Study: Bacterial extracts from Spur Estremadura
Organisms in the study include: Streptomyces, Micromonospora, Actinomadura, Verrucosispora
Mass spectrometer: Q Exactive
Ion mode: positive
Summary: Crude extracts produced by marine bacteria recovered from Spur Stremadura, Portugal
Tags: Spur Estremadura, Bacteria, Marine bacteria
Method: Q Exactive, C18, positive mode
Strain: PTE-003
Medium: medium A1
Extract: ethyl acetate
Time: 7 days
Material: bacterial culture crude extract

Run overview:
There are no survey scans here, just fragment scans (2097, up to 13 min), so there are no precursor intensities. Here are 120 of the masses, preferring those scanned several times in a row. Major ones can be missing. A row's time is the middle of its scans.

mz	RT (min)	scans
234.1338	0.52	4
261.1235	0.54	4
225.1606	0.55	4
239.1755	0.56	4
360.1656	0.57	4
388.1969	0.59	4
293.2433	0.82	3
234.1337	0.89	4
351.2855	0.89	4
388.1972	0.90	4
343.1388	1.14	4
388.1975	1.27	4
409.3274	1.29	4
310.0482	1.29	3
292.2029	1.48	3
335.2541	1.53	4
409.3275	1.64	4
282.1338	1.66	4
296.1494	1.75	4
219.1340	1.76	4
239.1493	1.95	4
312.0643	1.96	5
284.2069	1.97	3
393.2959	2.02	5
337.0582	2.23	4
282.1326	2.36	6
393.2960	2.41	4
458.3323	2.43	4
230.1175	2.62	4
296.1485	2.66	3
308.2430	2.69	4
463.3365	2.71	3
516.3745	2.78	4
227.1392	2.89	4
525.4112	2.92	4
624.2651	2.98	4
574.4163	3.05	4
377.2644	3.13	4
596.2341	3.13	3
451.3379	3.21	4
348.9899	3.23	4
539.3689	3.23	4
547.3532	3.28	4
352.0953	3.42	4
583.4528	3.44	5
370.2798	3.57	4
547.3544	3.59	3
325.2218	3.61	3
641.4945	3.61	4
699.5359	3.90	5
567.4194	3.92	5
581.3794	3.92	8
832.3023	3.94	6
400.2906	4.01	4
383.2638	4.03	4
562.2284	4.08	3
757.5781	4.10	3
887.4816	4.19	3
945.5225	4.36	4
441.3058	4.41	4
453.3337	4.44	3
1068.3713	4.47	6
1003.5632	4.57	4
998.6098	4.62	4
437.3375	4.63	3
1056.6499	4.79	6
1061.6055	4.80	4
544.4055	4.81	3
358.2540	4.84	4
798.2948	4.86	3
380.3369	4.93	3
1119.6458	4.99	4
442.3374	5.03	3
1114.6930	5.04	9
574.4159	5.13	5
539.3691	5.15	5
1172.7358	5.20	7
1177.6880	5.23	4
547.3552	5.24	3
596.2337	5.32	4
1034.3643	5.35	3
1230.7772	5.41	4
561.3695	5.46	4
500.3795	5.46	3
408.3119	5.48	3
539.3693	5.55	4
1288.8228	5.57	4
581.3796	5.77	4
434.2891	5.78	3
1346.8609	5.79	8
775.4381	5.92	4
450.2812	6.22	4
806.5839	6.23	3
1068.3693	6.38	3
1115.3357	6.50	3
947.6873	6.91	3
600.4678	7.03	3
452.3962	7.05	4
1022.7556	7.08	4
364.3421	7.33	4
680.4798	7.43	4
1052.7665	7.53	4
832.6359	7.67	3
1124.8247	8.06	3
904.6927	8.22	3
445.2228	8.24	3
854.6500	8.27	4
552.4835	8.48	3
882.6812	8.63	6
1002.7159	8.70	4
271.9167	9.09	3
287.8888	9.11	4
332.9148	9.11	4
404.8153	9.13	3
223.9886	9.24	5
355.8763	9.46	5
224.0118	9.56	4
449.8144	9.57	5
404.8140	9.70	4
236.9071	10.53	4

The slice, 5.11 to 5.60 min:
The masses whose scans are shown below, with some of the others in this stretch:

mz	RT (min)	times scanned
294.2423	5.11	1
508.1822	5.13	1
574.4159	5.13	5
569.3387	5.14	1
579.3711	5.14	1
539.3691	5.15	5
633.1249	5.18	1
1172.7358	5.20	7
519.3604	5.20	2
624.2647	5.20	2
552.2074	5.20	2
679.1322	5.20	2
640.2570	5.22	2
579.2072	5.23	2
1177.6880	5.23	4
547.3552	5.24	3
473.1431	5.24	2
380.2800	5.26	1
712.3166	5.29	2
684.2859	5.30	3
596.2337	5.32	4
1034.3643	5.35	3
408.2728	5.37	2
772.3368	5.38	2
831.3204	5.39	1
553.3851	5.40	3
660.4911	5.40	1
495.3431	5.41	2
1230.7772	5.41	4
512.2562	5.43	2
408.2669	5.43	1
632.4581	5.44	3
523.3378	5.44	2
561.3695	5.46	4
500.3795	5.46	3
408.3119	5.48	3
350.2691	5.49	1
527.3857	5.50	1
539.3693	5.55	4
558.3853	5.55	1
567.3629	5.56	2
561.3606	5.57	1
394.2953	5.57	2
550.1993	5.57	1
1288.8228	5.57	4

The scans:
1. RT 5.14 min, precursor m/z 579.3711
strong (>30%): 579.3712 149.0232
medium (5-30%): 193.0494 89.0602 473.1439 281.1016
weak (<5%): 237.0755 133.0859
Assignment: Ion C27H56NaO11+, likely [M+Na]+ of C27H56O11; structure open. This ion alone may not settle the call.
Assigned peaks:
- 579.3712: C27H56NaO11+ precursor
- 237.0755: C12H13O5+
- 193.0494: C10H9O4+
- 149.0232: C8H5O3+
- 133.0859: C6H13O3+
- 89.0602: C4H9O2+

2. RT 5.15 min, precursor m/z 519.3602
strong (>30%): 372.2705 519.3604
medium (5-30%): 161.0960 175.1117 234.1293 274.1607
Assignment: Ranked ion formulas (unconfirmed): C33H47N2O3+ 0.09.

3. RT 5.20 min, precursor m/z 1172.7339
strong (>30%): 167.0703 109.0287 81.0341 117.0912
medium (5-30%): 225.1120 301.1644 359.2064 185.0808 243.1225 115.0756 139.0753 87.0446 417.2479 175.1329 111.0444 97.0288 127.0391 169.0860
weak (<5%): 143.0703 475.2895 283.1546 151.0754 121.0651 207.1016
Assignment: By mass alone: 87.0446 C4H7O2+, 81.0341 C5H5O+.

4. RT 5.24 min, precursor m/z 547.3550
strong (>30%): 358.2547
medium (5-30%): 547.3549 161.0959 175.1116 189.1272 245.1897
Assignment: Ranked ion formulas (unconfirmed): C34H47N2O4+ 0.10.

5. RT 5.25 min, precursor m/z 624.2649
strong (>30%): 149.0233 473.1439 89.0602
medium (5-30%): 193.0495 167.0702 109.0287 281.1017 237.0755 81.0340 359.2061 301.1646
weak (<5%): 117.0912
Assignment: Ion C30H42NO13+, likely [M+NH4]+ of C30H38O13; structure open.
Assigned peaks:
- 359.2061: C18H31O7+
- 301.1646: C15H25O6+
- 281.1017: C14H17O6+
- 237.0755: C12H13O5+
- 193.0495: C10H9O4+
- 167.0702: C9H11O3+
- 149.0233: C8H5O3+
- 117.0912: C6H13O2+
- 109.0287: C6H5O2+
- 89.0602: C4H9O2+
- 81.0340: C5H5O+

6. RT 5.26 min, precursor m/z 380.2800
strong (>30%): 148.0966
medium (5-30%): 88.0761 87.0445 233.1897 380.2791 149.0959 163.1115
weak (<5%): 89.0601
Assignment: Tentative composition C22H38NO4+.
Assigned peaks:
- 380.2791: C22H38NO4+ precursor
- 233.1897: C16H25O+
- 163.1115: C11H15O+
- 149.0959: C10H13O+
- 148.0966: C6H14NO3+
- 88.0761: C4H10NO+
- 87.0445: C4H7O2+

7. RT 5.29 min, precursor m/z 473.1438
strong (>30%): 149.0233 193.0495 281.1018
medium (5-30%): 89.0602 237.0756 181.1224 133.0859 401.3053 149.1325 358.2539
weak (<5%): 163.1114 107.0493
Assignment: Tentative composition C24H25O10+. Possibly formed in the source.
Assigned peaks:
- 281.1018: C14H17O6+
- 237.0756: C12H13O5+
- 193.0495: C10H9O4+
- 181.1224: C11H17O2+
- 163.1114: C11H15O+
- 149.1325: C11H17+
- 149.0233: C8H5O3+
- 133.0859: C6H13O3+
- 107.0493: C7H7O+
- 89.0602: C4H9O2+

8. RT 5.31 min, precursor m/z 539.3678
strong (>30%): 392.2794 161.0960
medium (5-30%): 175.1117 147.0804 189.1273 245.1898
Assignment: Ranked ion formulas (unconfirmed): C29H51N2O7+ 0.22.

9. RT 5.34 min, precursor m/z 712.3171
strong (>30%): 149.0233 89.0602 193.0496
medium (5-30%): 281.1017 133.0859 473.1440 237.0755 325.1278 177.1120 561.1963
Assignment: Ion C34H50NO15+, likely [M+NH4]+ of C34H46O15; structure open.
Assigned peaks:
- 325.1278: C16H21O7+
- 281.1017: C14H17O6+
- 237.0755: C12H13O5+
- 193.0496: C10H9O4+
- 177.1120: C8H17O4+
- 149.0233: C8H5O3+
- 133.0859: C6H13O3+
- 89.0602: C4H9O2+

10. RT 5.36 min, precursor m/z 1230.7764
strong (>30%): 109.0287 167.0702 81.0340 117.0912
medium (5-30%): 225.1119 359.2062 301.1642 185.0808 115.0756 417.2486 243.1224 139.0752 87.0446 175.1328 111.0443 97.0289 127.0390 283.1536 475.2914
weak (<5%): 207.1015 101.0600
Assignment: By mass alone: 97.0289 C5H5O2+, 87.0446 C4H7O2+, 81.0340 C5H5O+.

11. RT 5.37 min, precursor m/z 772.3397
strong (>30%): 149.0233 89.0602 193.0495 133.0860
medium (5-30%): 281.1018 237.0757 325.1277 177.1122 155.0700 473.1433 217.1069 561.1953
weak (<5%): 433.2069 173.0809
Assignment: Tentative composition C36H54NO17+.
Structure candidates for C36H50O17 [M+NH4]+, most likely first:
- O=C(OCCOCCOCCOCCO)c1ccccc1C(=O)OCCOCCOC(=O)c1ccccc1C(=O)OCCOCCOCCOCCO (in silico) 14%
- not listed 86%
Assigned peaks:
- 433.2069: C20H33O10+
- 325.1277: C16H21O7+
- 281.1018: C14H17O6+
- 237.0757: C12H13O5+
- 217.1069: C10H17O5+
- 193.0495: C10H9O4+
- 177.1122: C8H17O4+
- 173.0809: C8H13O4+
- 155.0700: C8H11O3+
- 149.0233: C8H5O3+
- 133.0860: C6H13O3+
- 89.0602: C4H9O2+

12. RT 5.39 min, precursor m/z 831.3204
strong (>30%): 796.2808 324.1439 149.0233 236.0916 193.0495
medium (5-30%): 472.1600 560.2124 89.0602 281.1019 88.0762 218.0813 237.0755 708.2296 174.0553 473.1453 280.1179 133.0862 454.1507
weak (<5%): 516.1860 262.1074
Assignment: By mass alone: 89.0602 C4H9O2+, 88.0762 C4H10NO+. Often a marker: 89.0602 (polyethylene glycol unit); isomers are possible.

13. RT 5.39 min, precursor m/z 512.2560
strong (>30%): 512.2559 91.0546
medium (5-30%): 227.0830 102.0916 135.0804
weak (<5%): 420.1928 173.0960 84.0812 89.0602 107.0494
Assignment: Ion C30H39ClNO4+, likely [M+H]+ of C30H38ClNO4; structure open. Likely class: Benzene and substituted derivatives.
Structure candidates for C30H38ClNO4 [M+H]+, most likely first:
- CCN(Cc1ccccc1)CC(O)COc1ccc(C(C)(C)c2ccc(OCC(O)CCl)cc2)cc1 (in silico) 16%
- not listed 84%
Assigned peaks:
- 512.2559: C30H39ClNO4+ precursor
- 420.1928: C23H31ClNO4+
- 227.0830: C12H16ClO2+
- 173.0960: C12H13O+
- 135.0804: C9H11O+
- 107.0494: C7H7O+
- 102.0916: C5H12NO+
- 91.0546: C7H7+
- 84.0812: C5H10N+

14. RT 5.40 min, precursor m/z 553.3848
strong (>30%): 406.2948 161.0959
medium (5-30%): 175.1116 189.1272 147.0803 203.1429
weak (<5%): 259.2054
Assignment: Ranked ion formulas (unconfirmed): C30H53N2O7+ 0.40.

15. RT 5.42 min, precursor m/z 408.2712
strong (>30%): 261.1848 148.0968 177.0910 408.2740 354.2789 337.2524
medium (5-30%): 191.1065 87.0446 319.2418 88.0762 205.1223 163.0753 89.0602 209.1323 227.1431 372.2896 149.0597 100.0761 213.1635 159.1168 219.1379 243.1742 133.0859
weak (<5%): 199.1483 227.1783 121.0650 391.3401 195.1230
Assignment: By mass alone: 159.1168 C12H15+, 148.0968 C6H14NO3+, 89.0602 C4H9O2+, 88.0762 C4H10NO+, 87.0446 C4H7O2+.

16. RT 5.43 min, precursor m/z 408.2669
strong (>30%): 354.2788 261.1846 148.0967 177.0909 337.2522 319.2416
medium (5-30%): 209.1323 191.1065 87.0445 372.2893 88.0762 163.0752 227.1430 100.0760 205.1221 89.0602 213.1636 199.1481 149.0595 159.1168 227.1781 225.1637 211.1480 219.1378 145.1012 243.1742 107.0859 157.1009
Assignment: Mass differences fit HCl to 372.2893. By mass alone: 159.1168 C12H15+, 157.1009 C12H13+, 148.0967 C6H14NO3+, 145.1012 C11H13+, 107.0859 C8H11+, 89.0602 C4H9O2+, 88.0762 C4H10NO+, 87.0445 C4H7O2+.

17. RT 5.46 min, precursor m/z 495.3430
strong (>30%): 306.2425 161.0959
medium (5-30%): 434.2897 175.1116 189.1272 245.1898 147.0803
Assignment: Ranked ion formulas (unconfirmed): C27H47N2O6+ 0.36.

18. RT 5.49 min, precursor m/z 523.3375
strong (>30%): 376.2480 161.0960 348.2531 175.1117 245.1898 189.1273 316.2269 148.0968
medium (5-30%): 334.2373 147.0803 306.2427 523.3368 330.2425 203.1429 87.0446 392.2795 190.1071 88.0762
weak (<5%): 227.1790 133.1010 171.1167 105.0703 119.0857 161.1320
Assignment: By mass alone: 148.0968 C6H14NO3+, 88.0762 C4H10NO+, 87.0446 C4H7O2+. Ranked ion formulas (unconfirmed): C28H47N2O7+ 0.27.

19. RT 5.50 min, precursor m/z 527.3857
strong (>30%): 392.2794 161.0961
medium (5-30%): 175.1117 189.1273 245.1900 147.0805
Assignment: Ranked ion formulas (unconfirmed): C32H51N2O4+ 0.19.

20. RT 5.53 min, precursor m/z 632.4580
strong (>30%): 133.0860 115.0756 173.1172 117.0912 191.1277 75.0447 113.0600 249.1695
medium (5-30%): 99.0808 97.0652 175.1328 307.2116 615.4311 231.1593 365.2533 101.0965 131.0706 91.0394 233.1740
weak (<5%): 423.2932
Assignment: [M+NH4]+ of C30H62O12; a weak lead is CC(O)COC(C)COC(C)COC(COCC(C)OCC(C)OC(C)CO)COCC(C)OCC(C)OC(C)CO or something close to it.
Assigned peaks:
- 615.4311: C30H63O12+
- 307.2116: C15H31O6+
- 249.1695: C12H25O5+
- 233.1740: C12H25O4+
- 231.1593: C12H23O4+
- 191.1277: C9H19O4+
- 175.1328: C9H19O3+
- 173.1172: C9H17O3+
- 133.0860: C6H13O3+
- 131.0706: C6H11O3+
- 117.0912: C6H13O2+
- 115.0756: C6H11O2+
- 113.0600: C6H9O2+
- 101.0965: C6H13O+
- 99.0808: C6H11O+
- 97.0652: C6H9O+
- 91.0394: C3H7O3+
- 75.0447: C3H7O2+

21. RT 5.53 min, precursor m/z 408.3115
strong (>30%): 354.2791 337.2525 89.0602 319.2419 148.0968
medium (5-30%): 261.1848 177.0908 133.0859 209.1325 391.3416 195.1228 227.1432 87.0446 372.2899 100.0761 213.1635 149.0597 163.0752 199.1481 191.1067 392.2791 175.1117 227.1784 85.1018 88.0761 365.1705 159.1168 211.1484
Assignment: Ion C24H42NO4+, likely [M+H]+ of C24H41NO4; structure open. Likely class: Steroids and steroid derivatives. This scan alone may not settle the call.
Structure candidates, most likely first:
- CC(CCC(N)=O)C1CCC2C3C(O)CC4CC(O)CCC4(C)C3CC(O)C12C as [M+H]+ 38%
- CC(CCC(=O)O)C1CCC2C3C(O)CC4CC(N)CCC4(C)C3CC(O)C12C as [M+H]+ 4%
- Apocholic acid, CC(CCC(=O)O)C1CCC2=C3CCC4CC(O)CCC4(C)C3CC(O)C21C as [M+NH4]+ 3%
- not listed 55%
Assigned peaks:
- 392.2791: C23H38NO4+
- 372.2899: C24H38NO2+
- 354.2791: C24H36NO+
- 337.2525: C24H33O+
- 319.2419: C24H31+
- 261.1848: C17H25O2+
- 213.1635: C16H21+
- 211.1484: C16H19+
- 209.1325: C16H17+
- 199.1481: C15H19+
- 191.1067: C12H15O2+
- 177.0908: C11H13O2+
- 175.1117: C12H15O+
- 163.0752: C10H11O2+
- 159.1168: C12H15+
- 149.0597: C9H9O2+
- 148.0968: C6H14NO3+
- 100.0761: C5H10NO+
- 88.0761: C4H10NO+
- 87.0446: C4H7O2+
- 85.1018: C6H13+

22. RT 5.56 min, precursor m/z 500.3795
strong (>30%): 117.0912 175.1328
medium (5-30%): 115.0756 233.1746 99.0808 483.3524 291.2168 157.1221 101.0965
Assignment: [M+NH4]+ of C24H50O9, probably PPG (8), CC(O)COC(C)COC(C)COC(C)COC(C)COC(C)COC(C)COC(C)CO.
Structure candidates for C24H50O9 [M+NH4]+, most likely first:
- PPG (8), CC(O)COC(C)COC(C)COC(C)COC(C)COC(C)COC(C)COC(C)CO 77%
- OCCCOCCCOCCCOCCCOCCCOCCCOCCCOCCCO 5%
- CC(O)COC(C)COC(C)COC(C)COCC(C)OCC(C)OCC(C)OCC(C)O 4%
- not listed 14%
Assigned peaks:
- 483.3524: C24H51O9+
- 233.1746: C12H25O4+
- 175.1328: C9H19O3+
- 157.1221: C9H17O2+
- 117.0912: C6H13O2+
- 115.0756: C6H11O2+
- 101.0965: C6H13O+
- 99.0808: C6H11O+

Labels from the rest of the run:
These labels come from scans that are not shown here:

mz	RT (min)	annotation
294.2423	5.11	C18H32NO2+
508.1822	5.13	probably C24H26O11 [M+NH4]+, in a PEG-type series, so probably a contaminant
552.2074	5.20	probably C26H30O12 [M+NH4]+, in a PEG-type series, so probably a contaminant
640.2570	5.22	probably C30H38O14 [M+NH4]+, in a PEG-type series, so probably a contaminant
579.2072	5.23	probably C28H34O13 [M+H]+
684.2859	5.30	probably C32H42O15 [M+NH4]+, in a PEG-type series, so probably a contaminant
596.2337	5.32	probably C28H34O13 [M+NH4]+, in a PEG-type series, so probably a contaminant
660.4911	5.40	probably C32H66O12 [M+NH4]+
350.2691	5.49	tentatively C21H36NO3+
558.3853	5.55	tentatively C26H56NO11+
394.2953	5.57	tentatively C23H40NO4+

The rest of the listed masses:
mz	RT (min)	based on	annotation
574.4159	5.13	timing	probably [M+NH4]+ of the molecule that gives 579.3711 (C27H56O11)
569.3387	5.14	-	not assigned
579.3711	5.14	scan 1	probably C27H56O11 [M+Na]+
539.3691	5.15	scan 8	not assigned
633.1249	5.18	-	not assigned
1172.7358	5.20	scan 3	not assigned
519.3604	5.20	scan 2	not assigned
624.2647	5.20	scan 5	probably C30H38O13 [M+NH4]+
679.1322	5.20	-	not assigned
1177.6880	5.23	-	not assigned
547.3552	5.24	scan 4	not assigned
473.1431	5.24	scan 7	tentatively C24H25O10+
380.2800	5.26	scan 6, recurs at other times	tentatively C22H38NO4+ (perhaps background, or a peak's tail)
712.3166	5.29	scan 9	probably C34H46O15 [M+NH4]+
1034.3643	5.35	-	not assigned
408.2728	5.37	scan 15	not assigned
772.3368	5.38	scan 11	tentatively C36H54NO17+
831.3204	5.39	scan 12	not assigned
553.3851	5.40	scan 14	not assigned
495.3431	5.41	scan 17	not assigned
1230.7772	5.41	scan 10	not assigned
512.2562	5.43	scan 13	probably C30H38ClNO4 [M+H]+
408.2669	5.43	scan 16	not assigned
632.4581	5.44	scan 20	tentatively CC(O)COC(C)COC(C)COC(COCC(C)OCC(C)OC(C)CO)COCC(C)OCC(C)OC(C)CO or an isomer, C30H62O12 [M+NH4]+, usually a lab contaminant
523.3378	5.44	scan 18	not assigned
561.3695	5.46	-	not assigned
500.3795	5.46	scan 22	likely PPG (8), C24H50O9 [M+NH4]+, usually a lab contaminant
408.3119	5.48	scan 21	probably C24H41NO4 [M+H]+
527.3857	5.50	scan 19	not assigned
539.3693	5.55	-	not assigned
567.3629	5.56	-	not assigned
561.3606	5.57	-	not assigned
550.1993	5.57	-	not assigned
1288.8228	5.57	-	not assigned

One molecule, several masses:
- At 5.14 min, 2 masses probably come from one molecule, C27H56O11: 579.3711 [M+Na]+ and 574.4159 [M+NH4]+.